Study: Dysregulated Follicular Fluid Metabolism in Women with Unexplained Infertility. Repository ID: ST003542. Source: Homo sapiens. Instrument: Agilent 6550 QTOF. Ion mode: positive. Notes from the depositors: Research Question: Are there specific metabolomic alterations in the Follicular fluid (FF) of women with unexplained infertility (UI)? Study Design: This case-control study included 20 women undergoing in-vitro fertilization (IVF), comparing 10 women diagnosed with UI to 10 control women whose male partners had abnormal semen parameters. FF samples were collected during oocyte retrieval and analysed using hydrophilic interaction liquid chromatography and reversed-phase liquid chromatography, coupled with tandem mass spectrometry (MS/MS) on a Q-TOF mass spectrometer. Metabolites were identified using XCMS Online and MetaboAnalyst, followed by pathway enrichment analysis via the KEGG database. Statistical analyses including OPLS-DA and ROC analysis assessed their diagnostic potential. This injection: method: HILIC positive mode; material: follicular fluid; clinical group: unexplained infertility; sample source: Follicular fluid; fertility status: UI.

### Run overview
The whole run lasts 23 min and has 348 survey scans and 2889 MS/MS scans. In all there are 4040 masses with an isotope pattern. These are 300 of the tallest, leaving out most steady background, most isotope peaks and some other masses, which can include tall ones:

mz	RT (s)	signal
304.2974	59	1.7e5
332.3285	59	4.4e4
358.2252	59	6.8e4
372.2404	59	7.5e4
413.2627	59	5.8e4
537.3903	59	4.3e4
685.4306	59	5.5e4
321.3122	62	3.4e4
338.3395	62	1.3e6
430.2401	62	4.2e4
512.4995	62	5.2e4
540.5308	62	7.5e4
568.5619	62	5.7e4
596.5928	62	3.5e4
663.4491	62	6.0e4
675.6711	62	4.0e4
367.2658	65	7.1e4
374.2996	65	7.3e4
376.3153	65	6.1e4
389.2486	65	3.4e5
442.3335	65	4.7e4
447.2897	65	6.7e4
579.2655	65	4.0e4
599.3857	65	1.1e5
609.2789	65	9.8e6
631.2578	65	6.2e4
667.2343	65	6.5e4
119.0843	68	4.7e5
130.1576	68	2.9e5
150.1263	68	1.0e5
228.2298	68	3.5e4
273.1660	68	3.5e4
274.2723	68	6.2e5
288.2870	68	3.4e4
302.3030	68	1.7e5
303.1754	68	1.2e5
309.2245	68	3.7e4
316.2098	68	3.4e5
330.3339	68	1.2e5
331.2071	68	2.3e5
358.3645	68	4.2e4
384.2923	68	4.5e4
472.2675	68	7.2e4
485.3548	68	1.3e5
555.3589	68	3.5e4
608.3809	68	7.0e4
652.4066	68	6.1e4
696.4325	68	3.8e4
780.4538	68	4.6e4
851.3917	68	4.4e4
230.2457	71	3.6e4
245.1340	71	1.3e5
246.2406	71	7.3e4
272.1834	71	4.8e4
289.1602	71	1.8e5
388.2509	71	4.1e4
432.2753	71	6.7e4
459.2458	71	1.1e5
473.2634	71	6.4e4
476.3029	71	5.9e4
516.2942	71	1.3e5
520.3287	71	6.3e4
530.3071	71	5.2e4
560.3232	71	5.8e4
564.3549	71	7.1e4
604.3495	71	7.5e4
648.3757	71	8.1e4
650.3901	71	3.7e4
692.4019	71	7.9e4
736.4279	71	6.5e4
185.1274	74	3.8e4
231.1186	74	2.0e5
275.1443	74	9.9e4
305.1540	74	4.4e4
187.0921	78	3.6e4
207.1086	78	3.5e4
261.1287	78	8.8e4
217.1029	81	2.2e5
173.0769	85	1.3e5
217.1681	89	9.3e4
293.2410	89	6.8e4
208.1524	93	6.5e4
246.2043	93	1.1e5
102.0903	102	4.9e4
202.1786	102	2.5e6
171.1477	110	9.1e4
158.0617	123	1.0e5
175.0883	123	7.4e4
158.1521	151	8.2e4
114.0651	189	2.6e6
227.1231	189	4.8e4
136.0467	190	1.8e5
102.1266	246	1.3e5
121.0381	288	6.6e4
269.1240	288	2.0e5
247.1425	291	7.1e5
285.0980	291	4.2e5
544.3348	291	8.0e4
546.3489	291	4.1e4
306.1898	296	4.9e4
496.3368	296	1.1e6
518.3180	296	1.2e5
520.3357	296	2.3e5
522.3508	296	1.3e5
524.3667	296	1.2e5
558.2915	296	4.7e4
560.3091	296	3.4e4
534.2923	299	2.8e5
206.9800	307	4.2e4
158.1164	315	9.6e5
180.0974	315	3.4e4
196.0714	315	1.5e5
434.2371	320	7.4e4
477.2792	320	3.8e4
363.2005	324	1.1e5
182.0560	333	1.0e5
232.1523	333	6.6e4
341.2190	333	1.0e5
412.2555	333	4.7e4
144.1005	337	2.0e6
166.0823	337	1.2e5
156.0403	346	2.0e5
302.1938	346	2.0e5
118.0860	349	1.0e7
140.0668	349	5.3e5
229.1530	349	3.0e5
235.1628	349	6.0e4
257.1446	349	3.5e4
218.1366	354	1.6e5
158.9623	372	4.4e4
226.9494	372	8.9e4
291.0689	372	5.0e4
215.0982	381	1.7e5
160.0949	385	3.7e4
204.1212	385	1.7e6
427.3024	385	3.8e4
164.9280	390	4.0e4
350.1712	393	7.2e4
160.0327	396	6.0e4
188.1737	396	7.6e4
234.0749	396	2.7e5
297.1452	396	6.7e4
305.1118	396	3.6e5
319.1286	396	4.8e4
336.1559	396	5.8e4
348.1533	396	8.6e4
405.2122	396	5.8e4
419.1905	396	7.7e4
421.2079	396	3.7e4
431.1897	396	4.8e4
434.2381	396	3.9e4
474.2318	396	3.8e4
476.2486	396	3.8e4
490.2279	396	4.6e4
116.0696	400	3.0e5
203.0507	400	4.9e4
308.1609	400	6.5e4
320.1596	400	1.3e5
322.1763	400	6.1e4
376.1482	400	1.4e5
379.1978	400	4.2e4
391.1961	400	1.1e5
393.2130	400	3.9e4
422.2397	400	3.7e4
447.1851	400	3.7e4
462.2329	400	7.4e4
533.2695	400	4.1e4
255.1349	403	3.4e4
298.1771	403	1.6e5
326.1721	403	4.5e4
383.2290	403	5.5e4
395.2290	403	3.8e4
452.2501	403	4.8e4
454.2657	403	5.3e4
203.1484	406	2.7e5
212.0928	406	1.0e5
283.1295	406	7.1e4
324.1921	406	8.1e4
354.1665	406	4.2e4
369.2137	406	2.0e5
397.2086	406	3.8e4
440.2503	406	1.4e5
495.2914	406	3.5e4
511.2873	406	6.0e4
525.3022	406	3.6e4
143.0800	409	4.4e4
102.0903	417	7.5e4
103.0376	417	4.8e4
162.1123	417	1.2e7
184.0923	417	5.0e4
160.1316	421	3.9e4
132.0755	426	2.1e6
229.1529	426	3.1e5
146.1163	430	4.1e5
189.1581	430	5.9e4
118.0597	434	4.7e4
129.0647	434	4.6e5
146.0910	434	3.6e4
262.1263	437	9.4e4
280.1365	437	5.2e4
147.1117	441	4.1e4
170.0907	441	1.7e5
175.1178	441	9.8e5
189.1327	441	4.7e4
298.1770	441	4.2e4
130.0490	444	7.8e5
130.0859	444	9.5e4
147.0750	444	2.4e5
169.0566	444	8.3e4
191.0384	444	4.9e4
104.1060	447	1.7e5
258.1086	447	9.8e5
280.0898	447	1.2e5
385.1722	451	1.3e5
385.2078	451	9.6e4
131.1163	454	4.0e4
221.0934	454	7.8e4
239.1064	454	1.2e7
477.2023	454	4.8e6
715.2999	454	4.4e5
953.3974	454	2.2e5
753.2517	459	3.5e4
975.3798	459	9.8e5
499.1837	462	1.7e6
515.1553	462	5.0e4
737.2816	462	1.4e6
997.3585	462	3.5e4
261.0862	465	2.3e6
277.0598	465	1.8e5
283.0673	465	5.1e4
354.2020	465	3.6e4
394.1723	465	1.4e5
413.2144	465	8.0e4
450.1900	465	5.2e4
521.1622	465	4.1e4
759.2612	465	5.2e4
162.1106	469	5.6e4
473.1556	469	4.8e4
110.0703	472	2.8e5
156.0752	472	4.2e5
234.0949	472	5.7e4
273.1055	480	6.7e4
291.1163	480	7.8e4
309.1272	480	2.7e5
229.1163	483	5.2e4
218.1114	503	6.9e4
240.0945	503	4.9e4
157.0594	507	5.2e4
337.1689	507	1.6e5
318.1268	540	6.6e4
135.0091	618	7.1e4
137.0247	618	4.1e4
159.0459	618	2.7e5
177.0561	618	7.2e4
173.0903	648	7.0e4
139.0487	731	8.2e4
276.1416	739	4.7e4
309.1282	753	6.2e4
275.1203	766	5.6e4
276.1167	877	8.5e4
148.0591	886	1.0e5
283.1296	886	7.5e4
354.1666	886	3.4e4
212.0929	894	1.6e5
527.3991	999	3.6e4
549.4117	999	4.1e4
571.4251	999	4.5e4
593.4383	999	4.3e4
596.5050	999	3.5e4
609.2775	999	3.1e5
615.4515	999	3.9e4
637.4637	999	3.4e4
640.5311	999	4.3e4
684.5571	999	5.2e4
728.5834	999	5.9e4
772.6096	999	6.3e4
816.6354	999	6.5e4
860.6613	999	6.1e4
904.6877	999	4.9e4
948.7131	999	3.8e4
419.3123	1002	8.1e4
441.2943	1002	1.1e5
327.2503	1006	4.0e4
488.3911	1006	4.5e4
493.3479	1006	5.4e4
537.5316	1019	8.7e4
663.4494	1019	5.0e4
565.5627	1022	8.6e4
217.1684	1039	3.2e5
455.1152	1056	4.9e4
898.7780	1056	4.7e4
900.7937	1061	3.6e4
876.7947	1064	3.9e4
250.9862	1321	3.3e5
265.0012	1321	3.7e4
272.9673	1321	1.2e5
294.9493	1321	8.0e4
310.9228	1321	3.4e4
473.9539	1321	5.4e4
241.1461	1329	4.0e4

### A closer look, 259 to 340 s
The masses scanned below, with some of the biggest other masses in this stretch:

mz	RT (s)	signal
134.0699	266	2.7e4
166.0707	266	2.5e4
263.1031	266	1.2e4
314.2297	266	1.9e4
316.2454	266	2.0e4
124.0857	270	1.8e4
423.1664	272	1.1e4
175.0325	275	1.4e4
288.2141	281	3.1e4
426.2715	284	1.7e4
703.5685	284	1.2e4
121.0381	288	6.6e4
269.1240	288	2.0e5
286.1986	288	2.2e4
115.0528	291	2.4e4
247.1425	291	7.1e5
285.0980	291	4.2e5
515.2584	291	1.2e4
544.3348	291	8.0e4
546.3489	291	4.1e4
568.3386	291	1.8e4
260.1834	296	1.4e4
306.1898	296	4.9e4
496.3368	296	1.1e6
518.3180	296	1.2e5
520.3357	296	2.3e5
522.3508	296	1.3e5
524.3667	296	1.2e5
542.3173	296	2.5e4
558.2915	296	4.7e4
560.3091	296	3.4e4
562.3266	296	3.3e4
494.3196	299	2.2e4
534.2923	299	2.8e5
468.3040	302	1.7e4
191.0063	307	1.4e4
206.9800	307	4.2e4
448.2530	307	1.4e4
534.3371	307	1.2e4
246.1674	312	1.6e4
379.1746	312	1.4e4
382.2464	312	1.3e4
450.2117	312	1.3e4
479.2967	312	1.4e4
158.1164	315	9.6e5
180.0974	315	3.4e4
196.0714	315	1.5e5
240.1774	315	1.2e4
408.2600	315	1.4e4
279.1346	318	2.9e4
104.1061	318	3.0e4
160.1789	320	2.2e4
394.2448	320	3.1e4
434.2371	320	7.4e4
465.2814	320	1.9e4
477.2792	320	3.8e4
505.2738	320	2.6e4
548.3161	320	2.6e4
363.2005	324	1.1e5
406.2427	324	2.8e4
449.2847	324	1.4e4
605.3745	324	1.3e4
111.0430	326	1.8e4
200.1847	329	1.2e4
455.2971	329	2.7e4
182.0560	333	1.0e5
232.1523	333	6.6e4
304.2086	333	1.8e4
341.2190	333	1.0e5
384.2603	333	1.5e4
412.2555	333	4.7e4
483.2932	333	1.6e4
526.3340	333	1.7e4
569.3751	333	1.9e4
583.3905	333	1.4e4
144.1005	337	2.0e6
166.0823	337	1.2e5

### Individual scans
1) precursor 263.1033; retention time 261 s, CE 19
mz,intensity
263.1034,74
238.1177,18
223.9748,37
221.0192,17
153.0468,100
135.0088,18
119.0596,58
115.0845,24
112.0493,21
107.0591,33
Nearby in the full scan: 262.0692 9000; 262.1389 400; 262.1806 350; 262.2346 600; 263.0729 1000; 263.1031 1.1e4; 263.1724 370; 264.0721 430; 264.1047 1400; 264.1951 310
Small ions: 119.0596 C7H7N2+, 107.0591 C6H7N2+. No formula scored well. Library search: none.

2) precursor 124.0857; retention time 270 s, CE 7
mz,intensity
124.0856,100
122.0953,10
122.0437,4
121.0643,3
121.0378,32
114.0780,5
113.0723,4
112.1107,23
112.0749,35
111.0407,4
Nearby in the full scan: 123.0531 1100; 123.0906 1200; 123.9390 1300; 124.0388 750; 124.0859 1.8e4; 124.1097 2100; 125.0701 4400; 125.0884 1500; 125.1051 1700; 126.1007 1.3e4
No formula scored well. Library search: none.

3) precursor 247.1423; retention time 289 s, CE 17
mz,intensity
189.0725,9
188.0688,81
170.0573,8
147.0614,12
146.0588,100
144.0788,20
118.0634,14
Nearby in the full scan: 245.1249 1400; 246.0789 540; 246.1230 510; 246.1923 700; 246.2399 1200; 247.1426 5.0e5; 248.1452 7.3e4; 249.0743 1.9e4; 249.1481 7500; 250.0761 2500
Ion formula C14H19N2O2+; adduct and structure open.
Peak assignments: m/z 188.0688 C11H10NO2+ (loss of C3H9N) | m/z 146.0588 C9H8NO+ | m/z 144.0788 C10H10N+ | m/z 118.0634 C8H8N+

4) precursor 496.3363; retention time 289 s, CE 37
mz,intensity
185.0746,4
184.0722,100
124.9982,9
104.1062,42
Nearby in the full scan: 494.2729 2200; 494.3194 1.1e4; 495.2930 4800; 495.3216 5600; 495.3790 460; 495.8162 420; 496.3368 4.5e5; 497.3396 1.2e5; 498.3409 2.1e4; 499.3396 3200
LPC 16:0, C24H50NO7P, [M+H]+; lysophosphatidylcholine by its class-specific fragments. The spectrum gives chain length, not branching or attachment site.
Peak assignments: m/z 184.0722 C5H15NO4P+ | m/z 124.9982 C2H6O4P+ | m/z 104.1062 C5H14NO+

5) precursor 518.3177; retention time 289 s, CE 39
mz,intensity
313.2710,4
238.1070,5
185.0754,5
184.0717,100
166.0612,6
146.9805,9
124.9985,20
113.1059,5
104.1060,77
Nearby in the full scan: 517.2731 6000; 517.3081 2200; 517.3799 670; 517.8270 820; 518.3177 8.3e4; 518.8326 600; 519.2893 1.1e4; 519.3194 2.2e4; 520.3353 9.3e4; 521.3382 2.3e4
Elutes with scan 4, and together they fit one molecule, C24H50NO7P, as [M+H]+ there and [M+Na]+ here. The ion is then C24H50NNaO7P+.
Peak assignments: m/z 313.2710 C19H37O3+ | m/z 146.9805 C2H5NaO4P+ | m/z 104.1060 C5H14NO+

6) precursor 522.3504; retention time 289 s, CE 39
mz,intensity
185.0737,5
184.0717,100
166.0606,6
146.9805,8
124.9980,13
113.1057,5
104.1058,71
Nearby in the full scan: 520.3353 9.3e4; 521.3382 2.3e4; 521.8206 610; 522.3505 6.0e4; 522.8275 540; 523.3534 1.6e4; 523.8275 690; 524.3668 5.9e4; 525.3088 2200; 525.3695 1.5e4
Ion formula C26H53NO7P+; adduct and structure open.
Peak assignments: m/z 184.0717 C5H15NO4P+ | m/z 166.0606 C5H13NO3P+ | m/z 124.9980 C2H6O4P+ | m/z 104.1058 C5H14NO+

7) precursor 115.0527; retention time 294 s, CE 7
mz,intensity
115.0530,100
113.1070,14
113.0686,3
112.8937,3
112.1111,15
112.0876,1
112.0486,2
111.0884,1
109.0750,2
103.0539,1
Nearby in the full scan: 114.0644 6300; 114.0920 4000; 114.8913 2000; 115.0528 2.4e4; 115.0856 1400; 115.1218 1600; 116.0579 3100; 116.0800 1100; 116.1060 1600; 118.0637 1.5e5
Best ion formula, uncertain: C9H7+. Possibly formed in the source.

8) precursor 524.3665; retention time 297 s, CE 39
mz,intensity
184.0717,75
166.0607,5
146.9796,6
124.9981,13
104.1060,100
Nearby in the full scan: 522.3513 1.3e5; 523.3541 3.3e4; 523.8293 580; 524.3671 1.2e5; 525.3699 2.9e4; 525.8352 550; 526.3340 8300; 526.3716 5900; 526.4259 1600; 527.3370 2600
Ion formula C26H55NO7P+; adduct and structure open.
Peak assignments: m/z 184.0717 C5H15NO4P+ | m/z 166.0607 C5H13NO3P+ | m/z 124.9981 C2H6O4P+ | m/z 104.1060 C5H14NO+

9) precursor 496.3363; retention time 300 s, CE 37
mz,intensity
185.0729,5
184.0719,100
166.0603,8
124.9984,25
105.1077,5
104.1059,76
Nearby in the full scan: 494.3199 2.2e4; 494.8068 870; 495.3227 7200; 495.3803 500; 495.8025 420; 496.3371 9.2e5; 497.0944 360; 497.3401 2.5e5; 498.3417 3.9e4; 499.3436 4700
Level 3: LPC 16:0 | C24H50NO7P | [M+H]+. The spectrum gives chain length, not branching or attachment site.
Peak assignments: m/z 184.0719 C5H15NO4P+ | m/z 124.9984 C2H6O4P+ | m/z 104.1059 C5H14NO+

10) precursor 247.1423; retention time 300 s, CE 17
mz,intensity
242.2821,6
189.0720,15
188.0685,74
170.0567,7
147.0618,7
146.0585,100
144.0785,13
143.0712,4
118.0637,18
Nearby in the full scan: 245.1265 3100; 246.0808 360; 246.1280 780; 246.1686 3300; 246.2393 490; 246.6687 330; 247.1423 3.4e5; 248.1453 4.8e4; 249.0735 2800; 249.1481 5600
Ion formula C14H19N2O2+; adduct and structure open. Class: Carboxylic acids and derivatives.
Peak assignments: m/z 188.0685 C11H10NO2+ (loss of C3H9N) | m/z 146.0585 C9H8NO+ | m/z 118.0637 C8H8N+

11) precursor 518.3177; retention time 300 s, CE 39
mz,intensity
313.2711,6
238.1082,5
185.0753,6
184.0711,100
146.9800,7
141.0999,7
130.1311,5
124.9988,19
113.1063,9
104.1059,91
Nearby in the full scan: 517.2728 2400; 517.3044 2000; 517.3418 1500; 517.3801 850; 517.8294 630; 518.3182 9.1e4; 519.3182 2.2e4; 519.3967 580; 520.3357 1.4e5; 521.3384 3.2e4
Appears at about the same time as scan 4, and together they fit one molecule, C24H50NO7P, as [M+H]+ there and [M+Na]+ here. The ion is then C24H50NNaO7P+.
Peak assignments: m/z 313.2711 C19H37O3+ | m/z 146.9800 C2H5NaO4P+ | m/z 104.1059 C5H14NO+

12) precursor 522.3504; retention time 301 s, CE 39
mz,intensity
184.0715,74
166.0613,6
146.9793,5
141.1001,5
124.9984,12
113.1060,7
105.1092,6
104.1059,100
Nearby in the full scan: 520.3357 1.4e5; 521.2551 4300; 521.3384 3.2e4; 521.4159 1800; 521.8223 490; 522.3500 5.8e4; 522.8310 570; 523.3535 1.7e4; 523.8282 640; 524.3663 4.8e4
Ion formula C26H53NO7P+; adduct and structure open.
Peak assignments: m/z 184.0715 C5H15NO4P+ | m/z 166.0613 C5H13NO3P+ | m/z 124.9984 C2H6O4P+ | m/z 104.1059 C5H14NO+

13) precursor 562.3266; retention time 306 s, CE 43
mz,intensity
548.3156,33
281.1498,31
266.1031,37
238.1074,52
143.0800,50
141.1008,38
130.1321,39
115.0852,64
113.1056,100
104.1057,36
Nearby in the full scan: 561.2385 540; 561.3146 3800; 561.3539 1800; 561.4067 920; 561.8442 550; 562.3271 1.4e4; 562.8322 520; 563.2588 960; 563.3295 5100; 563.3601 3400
Elutes with scan 8, and together they fit one molecule, C26H54NO7P, as [M+H]+ there and [M+K]+ here. That would make the ion C26H54KNO7P+.

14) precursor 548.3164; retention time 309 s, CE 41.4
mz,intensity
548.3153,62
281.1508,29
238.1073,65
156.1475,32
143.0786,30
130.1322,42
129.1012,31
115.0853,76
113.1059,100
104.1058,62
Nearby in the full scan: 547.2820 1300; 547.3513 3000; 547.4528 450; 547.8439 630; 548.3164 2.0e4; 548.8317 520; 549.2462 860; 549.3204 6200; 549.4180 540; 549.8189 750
Small ions: 156.1475 C8H18N3+, 130.1322 C6H16N3+, 115.0853 C5H11N2O+, 113.1059 C6H13N2+, 104.1058 C5H14NO+. No formula scored well. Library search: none.

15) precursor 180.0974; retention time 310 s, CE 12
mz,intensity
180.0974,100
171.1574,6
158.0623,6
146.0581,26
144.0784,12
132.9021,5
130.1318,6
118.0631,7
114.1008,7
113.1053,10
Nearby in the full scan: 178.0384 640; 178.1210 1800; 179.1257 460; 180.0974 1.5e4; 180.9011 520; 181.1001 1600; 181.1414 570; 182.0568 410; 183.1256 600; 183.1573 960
Ion formula C8H15NNaO2+; adduct and structure open. Another ion of the same compound would help confirm this.

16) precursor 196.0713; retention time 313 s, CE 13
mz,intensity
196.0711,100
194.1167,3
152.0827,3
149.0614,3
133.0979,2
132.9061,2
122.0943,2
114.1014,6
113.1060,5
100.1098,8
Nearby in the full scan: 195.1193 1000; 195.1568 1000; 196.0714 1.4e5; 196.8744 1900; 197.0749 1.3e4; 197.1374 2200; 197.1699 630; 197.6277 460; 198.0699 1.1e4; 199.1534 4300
Comes out with scan 15, and the two masses fit one molecule, C8H15NO2, as [M+Na]+ there and [M+K]+ here. That would make the ion C8H15KNO2+.

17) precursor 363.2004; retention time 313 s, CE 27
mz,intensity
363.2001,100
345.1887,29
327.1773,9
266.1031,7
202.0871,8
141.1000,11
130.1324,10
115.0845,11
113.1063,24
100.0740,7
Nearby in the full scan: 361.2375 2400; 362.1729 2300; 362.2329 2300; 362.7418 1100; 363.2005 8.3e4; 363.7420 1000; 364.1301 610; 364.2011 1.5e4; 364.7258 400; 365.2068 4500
Precursor loses H2O to 345.1887. Small ions: 130.1324 C6H16N3+, 113.1063 C6H13N2+. No formula scored well. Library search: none.

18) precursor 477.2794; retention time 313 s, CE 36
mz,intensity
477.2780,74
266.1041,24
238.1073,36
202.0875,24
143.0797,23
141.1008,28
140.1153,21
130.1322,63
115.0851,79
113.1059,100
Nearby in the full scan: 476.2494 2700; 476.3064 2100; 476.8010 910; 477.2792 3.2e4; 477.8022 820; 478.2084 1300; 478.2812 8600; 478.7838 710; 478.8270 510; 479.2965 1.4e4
Small ions: 143.0797 C6H11N2O2+, 130.1322 C6H16N3+, 115.0851 C5H11N2O+, 113.1059 C6H13N2+. No formula scored well. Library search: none.

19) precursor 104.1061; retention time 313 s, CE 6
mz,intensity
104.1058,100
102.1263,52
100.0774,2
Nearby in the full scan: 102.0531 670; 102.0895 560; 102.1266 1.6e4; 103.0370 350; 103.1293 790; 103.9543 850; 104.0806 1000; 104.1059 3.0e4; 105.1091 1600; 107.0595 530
Ion formula C5H14NO+; adduct and structure open. Possibly formed in the source.

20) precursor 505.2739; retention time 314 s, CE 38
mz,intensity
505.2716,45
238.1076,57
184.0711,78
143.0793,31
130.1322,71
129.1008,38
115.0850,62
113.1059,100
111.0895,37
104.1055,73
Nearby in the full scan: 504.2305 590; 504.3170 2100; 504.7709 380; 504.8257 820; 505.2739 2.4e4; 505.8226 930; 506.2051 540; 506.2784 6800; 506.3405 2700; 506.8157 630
Small ions: 130.1322 C6H16N3+, 115.0850 C5H11N2O+, 113.1059 C6H13N2+, 104.1055 C5H14NO+. No formula scored well. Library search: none.

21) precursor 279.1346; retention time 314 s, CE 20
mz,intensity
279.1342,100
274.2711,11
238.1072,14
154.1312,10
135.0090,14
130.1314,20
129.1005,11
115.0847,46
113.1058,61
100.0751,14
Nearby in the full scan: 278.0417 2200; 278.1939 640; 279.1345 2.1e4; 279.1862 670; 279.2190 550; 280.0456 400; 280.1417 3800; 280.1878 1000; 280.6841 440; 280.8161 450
Small ions: 115.0847 C5H11N2O+, 113.1058 C6H13N2+, 100.0751 C5H10NO+. No formula scored well. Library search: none.

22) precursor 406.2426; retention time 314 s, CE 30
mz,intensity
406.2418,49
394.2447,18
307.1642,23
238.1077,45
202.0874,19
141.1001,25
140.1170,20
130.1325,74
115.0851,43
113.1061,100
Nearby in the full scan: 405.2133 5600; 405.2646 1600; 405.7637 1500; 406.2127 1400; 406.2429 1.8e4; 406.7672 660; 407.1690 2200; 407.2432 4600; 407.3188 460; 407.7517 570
Small ions: 130.1325 C6H16N3+, 115.0851 C5H11N2O+, 113.1061 C6H13N2+. No formula scored well. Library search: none.

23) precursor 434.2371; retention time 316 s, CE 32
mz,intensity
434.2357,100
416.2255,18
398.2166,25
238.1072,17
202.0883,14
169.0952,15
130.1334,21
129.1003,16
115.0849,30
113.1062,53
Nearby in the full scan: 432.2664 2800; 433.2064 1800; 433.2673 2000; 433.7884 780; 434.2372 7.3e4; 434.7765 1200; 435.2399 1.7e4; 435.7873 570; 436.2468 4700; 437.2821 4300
Precursor loses H2O to 416.2255, 2 H2O to 398.2166. Small ions: 130.1334 C6H16N3+, 115.0849 C5H11N2O+, 113.1062 C6H13N2+. No formula scored well. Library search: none.

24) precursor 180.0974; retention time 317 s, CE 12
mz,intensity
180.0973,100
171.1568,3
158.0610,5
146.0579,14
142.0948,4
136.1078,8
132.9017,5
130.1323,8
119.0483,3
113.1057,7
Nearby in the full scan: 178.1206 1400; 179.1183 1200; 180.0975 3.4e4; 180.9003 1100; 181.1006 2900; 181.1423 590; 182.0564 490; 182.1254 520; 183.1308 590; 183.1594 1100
Best ion formula, uncertain: C8H15NNaO2+. Another ion of the same compound would help confirm this.

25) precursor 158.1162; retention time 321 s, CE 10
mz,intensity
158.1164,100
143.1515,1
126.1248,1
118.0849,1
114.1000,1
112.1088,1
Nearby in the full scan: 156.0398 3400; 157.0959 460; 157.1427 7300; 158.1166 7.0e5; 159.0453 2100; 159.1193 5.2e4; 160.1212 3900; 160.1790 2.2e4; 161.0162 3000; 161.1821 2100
Comes out with scan 15, and together they fit one molecule, C8H15NO2, as [M+Na]+ there and [M+H]+ here. So this ion is probably C8H16NO2+.

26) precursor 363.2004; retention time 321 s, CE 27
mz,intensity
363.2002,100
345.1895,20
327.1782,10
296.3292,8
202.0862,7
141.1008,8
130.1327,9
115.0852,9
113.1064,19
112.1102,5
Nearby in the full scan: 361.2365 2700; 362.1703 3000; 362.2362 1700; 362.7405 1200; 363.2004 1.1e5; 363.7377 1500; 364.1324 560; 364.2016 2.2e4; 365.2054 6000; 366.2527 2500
Precursor loses H2O to 345.1895, 2 H2O to 327.1782. Small ions: 130.1327 C6H16N3+, 115.0852 C5H11N2O+, 113.1064 C6H13N2+, 112.1102 C7H14N+. No formula scored well. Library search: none.

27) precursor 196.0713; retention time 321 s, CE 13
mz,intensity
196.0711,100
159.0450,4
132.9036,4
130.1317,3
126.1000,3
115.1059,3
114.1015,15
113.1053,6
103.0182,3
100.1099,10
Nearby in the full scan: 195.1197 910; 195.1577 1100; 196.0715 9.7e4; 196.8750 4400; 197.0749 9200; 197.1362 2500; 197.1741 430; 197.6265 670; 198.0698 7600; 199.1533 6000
Comes out with scan 15, and the two masses fit one molecule, C8H15NO2, as [M+Na]+ there and [M+K]+ here. That would make the ion C8H15KNO2+.

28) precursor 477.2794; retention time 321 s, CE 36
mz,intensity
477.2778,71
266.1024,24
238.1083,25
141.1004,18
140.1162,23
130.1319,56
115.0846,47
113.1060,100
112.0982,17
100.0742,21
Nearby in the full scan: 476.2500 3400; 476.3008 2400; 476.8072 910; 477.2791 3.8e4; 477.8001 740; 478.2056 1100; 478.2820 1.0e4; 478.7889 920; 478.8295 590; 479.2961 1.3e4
Small ions: 140.1162 C7H14N3+, 130.1319 C6H16N3+, 113.1060 C6H13N2+. No formula scored well. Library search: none.

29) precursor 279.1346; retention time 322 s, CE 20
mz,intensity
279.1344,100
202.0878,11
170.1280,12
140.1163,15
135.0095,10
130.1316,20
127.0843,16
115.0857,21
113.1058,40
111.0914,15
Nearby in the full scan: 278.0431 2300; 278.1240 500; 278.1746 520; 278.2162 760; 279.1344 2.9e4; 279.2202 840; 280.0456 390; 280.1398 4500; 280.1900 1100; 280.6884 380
Small ions: 140.1163 C7H14N3+, 115.0857 C5H11N2O+, 113.1058 C6H13N2+, 111.0914 C6H11N2+. No formula scored well. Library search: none.

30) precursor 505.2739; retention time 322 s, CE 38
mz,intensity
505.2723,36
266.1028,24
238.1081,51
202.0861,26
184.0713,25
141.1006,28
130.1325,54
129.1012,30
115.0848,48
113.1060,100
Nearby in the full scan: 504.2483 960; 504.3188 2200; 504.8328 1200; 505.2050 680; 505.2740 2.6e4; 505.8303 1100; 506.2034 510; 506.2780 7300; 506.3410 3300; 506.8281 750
Small ions: 130.1325 C6H16N3+, 115.0848 C5H11N2O+, 113.1060 C6H13N2+. No formula scored well. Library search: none.

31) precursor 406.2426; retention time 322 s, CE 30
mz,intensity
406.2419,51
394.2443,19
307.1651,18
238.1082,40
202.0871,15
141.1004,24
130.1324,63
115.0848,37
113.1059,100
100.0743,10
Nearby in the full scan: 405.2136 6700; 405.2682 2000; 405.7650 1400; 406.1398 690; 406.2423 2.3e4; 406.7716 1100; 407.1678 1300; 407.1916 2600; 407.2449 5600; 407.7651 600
Small ions: 130.1324 C6H16N3+, 115.0848 C5H11N2O+, 113.1059 C6H13N2+. No formula scored well. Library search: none.

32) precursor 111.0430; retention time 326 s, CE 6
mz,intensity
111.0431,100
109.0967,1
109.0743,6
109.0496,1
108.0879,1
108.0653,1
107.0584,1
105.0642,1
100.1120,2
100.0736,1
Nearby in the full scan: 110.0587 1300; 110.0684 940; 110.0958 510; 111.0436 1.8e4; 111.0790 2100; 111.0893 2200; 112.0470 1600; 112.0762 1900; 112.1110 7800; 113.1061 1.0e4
Best ion formula, uncertain: C6H7O2+. Possibly formed in the source.

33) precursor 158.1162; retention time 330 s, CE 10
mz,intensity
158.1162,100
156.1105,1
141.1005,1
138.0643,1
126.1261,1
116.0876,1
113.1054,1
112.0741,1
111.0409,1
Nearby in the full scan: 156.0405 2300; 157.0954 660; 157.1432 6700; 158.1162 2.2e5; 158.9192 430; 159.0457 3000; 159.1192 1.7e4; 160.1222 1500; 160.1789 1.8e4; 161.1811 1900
This mass peaks at the same time as that of scan 15, and together they fit one molecule, C8H15NO2, as [M+Na]+ there and [M+H]+ here. That would make the ion C8H16NO2+.

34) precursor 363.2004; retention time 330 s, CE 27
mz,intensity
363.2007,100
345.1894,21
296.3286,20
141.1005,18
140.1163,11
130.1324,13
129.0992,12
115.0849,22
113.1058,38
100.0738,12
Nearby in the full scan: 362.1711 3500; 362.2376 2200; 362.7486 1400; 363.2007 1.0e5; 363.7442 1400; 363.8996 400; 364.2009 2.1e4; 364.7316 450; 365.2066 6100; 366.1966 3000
Precursor loses H2O to 345.1894. Small ions: 140.1163 C7H14N3+, 130.1324 C6H16N3+, 115.0849 C5H11N2O+, 113.1058 C6H13N2+. No formula scored well. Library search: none.

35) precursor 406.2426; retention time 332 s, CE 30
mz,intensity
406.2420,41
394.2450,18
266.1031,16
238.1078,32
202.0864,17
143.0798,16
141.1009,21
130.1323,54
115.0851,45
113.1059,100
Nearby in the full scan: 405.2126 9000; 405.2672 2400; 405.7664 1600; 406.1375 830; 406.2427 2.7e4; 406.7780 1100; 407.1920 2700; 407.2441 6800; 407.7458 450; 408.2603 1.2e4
Small ions: 143.0798 C6H11N2O2+, 130.1323 C6H16N3+, 115.0851 C5H11N2O+, 113.1059 C6H13N2+. No formula scored well. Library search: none.

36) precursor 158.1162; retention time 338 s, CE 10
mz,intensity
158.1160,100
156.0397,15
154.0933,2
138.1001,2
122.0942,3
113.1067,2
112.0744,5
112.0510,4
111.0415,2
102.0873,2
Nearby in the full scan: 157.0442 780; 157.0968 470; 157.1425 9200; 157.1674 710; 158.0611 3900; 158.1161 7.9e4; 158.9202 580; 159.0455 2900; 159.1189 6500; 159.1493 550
This mass peaks at the same time as that of scan 15, and the two masses fit one molecule, C8H15NO2, as [M+Na]+ there and [M+H]+ here. The ion is then C8H16NO2+.

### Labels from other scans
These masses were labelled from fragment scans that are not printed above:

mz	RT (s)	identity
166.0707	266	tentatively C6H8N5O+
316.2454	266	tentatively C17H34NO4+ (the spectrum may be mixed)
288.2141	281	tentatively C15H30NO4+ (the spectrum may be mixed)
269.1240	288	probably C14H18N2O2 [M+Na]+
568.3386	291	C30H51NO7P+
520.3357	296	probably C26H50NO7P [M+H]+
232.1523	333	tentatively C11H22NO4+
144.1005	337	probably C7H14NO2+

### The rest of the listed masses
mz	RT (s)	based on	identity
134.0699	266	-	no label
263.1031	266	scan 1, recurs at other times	no label (perhaps background, or a peak's tail)
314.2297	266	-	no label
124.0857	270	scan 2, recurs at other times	no label (perhaps background, or a peak's tail)
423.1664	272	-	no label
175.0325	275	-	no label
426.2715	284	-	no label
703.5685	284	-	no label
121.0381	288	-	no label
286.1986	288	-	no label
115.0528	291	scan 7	tentatively C9H7+
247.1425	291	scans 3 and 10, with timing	probably [M+H]+ of the molecule that gives 269.1240 (C14H18N2O2)
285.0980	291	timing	probably [M+K]+ of the molecule that gives 269.1240 (C14H18N2O2)
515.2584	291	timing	probably [2M+Na]+ of the molecule that gives 269.1240 (C14H18N2O2)
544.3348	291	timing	probably [M+Na]+ of the molecule that gives 522.3508 (C26H52NO7P)
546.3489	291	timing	probably [M+Na]+ of the molecule that gives 524.3667 (C26H54NO7P)
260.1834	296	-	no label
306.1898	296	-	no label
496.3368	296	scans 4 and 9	LPC 16:0, C24H50NO7P [M+H]+
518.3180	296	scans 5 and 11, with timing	probably [M+Na]+ of the molecule that gives 496.3368 (LPC 16:0)
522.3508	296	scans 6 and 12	C26H53NO7P+, which with 544.3348 and 560.3091 fits [M+H]+ of C26H52NO7P
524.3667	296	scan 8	C26H55NO7P+, which with 546.3489 and 562.3266 fits [M+H]+ of C26H54NO7P
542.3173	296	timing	probably [M+Na]+ of the molecule that gives 520.3357 (C26H50NO7P)
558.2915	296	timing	probably [M+K]+ of the molecule that gives 520.3357 (C26H50NO7P)
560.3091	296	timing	probably [M+K]+ of the molecule that gives 522.3508 (C26H52NO7P)
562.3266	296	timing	probably [M+K]+ of the molecule that gives 524.3667 (C26H54NO7P)
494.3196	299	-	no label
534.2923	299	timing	probably [M+K]+ of the molecule that gives 496.3368 (LPC 16:0)
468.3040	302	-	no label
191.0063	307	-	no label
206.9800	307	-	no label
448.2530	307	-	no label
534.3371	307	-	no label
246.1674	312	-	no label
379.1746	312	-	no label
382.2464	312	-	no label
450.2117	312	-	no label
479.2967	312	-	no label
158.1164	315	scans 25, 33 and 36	probably C8H16NO2+, which with 180.0974 and 196.0714 fits [M+H]+ of C8H15NO2
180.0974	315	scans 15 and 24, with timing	probably [M+Na]+ of the molecule that gives 158.1164 (C8H15NO2)
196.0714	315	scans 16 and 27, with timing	probably [M+K]+ of the molecule that gives 158.1164 (C8H15NO2)
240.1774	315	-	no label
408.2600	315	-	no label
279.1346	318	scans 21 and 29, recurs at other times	no label (perhaps background, or a peak's tail)
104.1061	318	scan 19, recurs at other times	probably C5H14NO+ (perhaps background, or a peak's tail)
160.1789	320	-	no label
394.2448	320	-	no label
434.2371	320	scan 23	no label
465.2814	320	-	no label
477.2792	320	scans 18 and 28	no label
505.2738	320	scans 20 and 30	no label
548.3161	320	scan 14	no label
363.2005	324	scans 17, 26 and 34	no label
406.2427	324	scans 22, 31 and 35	no label
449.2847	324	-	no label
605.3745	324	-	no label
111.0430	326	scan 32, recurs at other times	tentatively C6H7O2+ (perhaps background, or a peak's tail)
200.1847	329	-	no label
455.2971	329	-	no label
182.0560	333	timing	probably [M+K]+ of the molecule that gives 144.1005 (C7H13NO2)
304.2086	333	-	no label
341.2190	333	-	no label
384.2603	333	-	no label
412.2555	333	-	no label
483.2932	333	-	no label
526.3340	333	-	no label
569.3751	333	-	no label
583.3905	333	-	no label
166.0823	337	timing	probably [M+Na]+ of the molecule that gives 144.1005 (C7H13NO2)

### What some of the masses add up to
- At 288 s, 4 masses probably come from one molecule, C14H18N2O2: 269.1240 [M+Na]+, 247.1425 [M+H]+, 285.0980 [M+K]+ and 515.2584 [2M+Na]+.
- At 296 s, 3 masses probably come from one molecule, LPC 16:0 (C24H50NO7P): 496.3368 [M+H]+, 518.3180 [M+Na]+ and 534.2923 [M+K]+.
- At 296 s, 3 masses probably come from one molecule, C26H50NO7P: 520.3357 [M+H]+, 542.3173 [M+Na]+ and 558.2915 [M+K]+.
- At 296 s, 3 masses probably come from one molecule, C26H52NO7P: 522.3508 [M+H]+, 544.3348 [M+Na]+ and 560.3091 [M+K]+.
- At 296 s, 3 masses probably come from one molecule, C26H54NO7P: 524.3667 [M+H]+, 546.3489 [M+Na]+ and 562.3266 [M+K]+.
- At 315 s, 3 masses probably come from one molecule, C8H15NO2: 158.1164 [M+H]+, 180.0974 [M+Na]+ and 196.0714 [M+K]+.
- At 337 s, 3 masses probably come from one molecule, C7H13NO2: 144.1005 [M+H]+, 166.0823 [M+Na]+ and 182.0560 [M+K]+.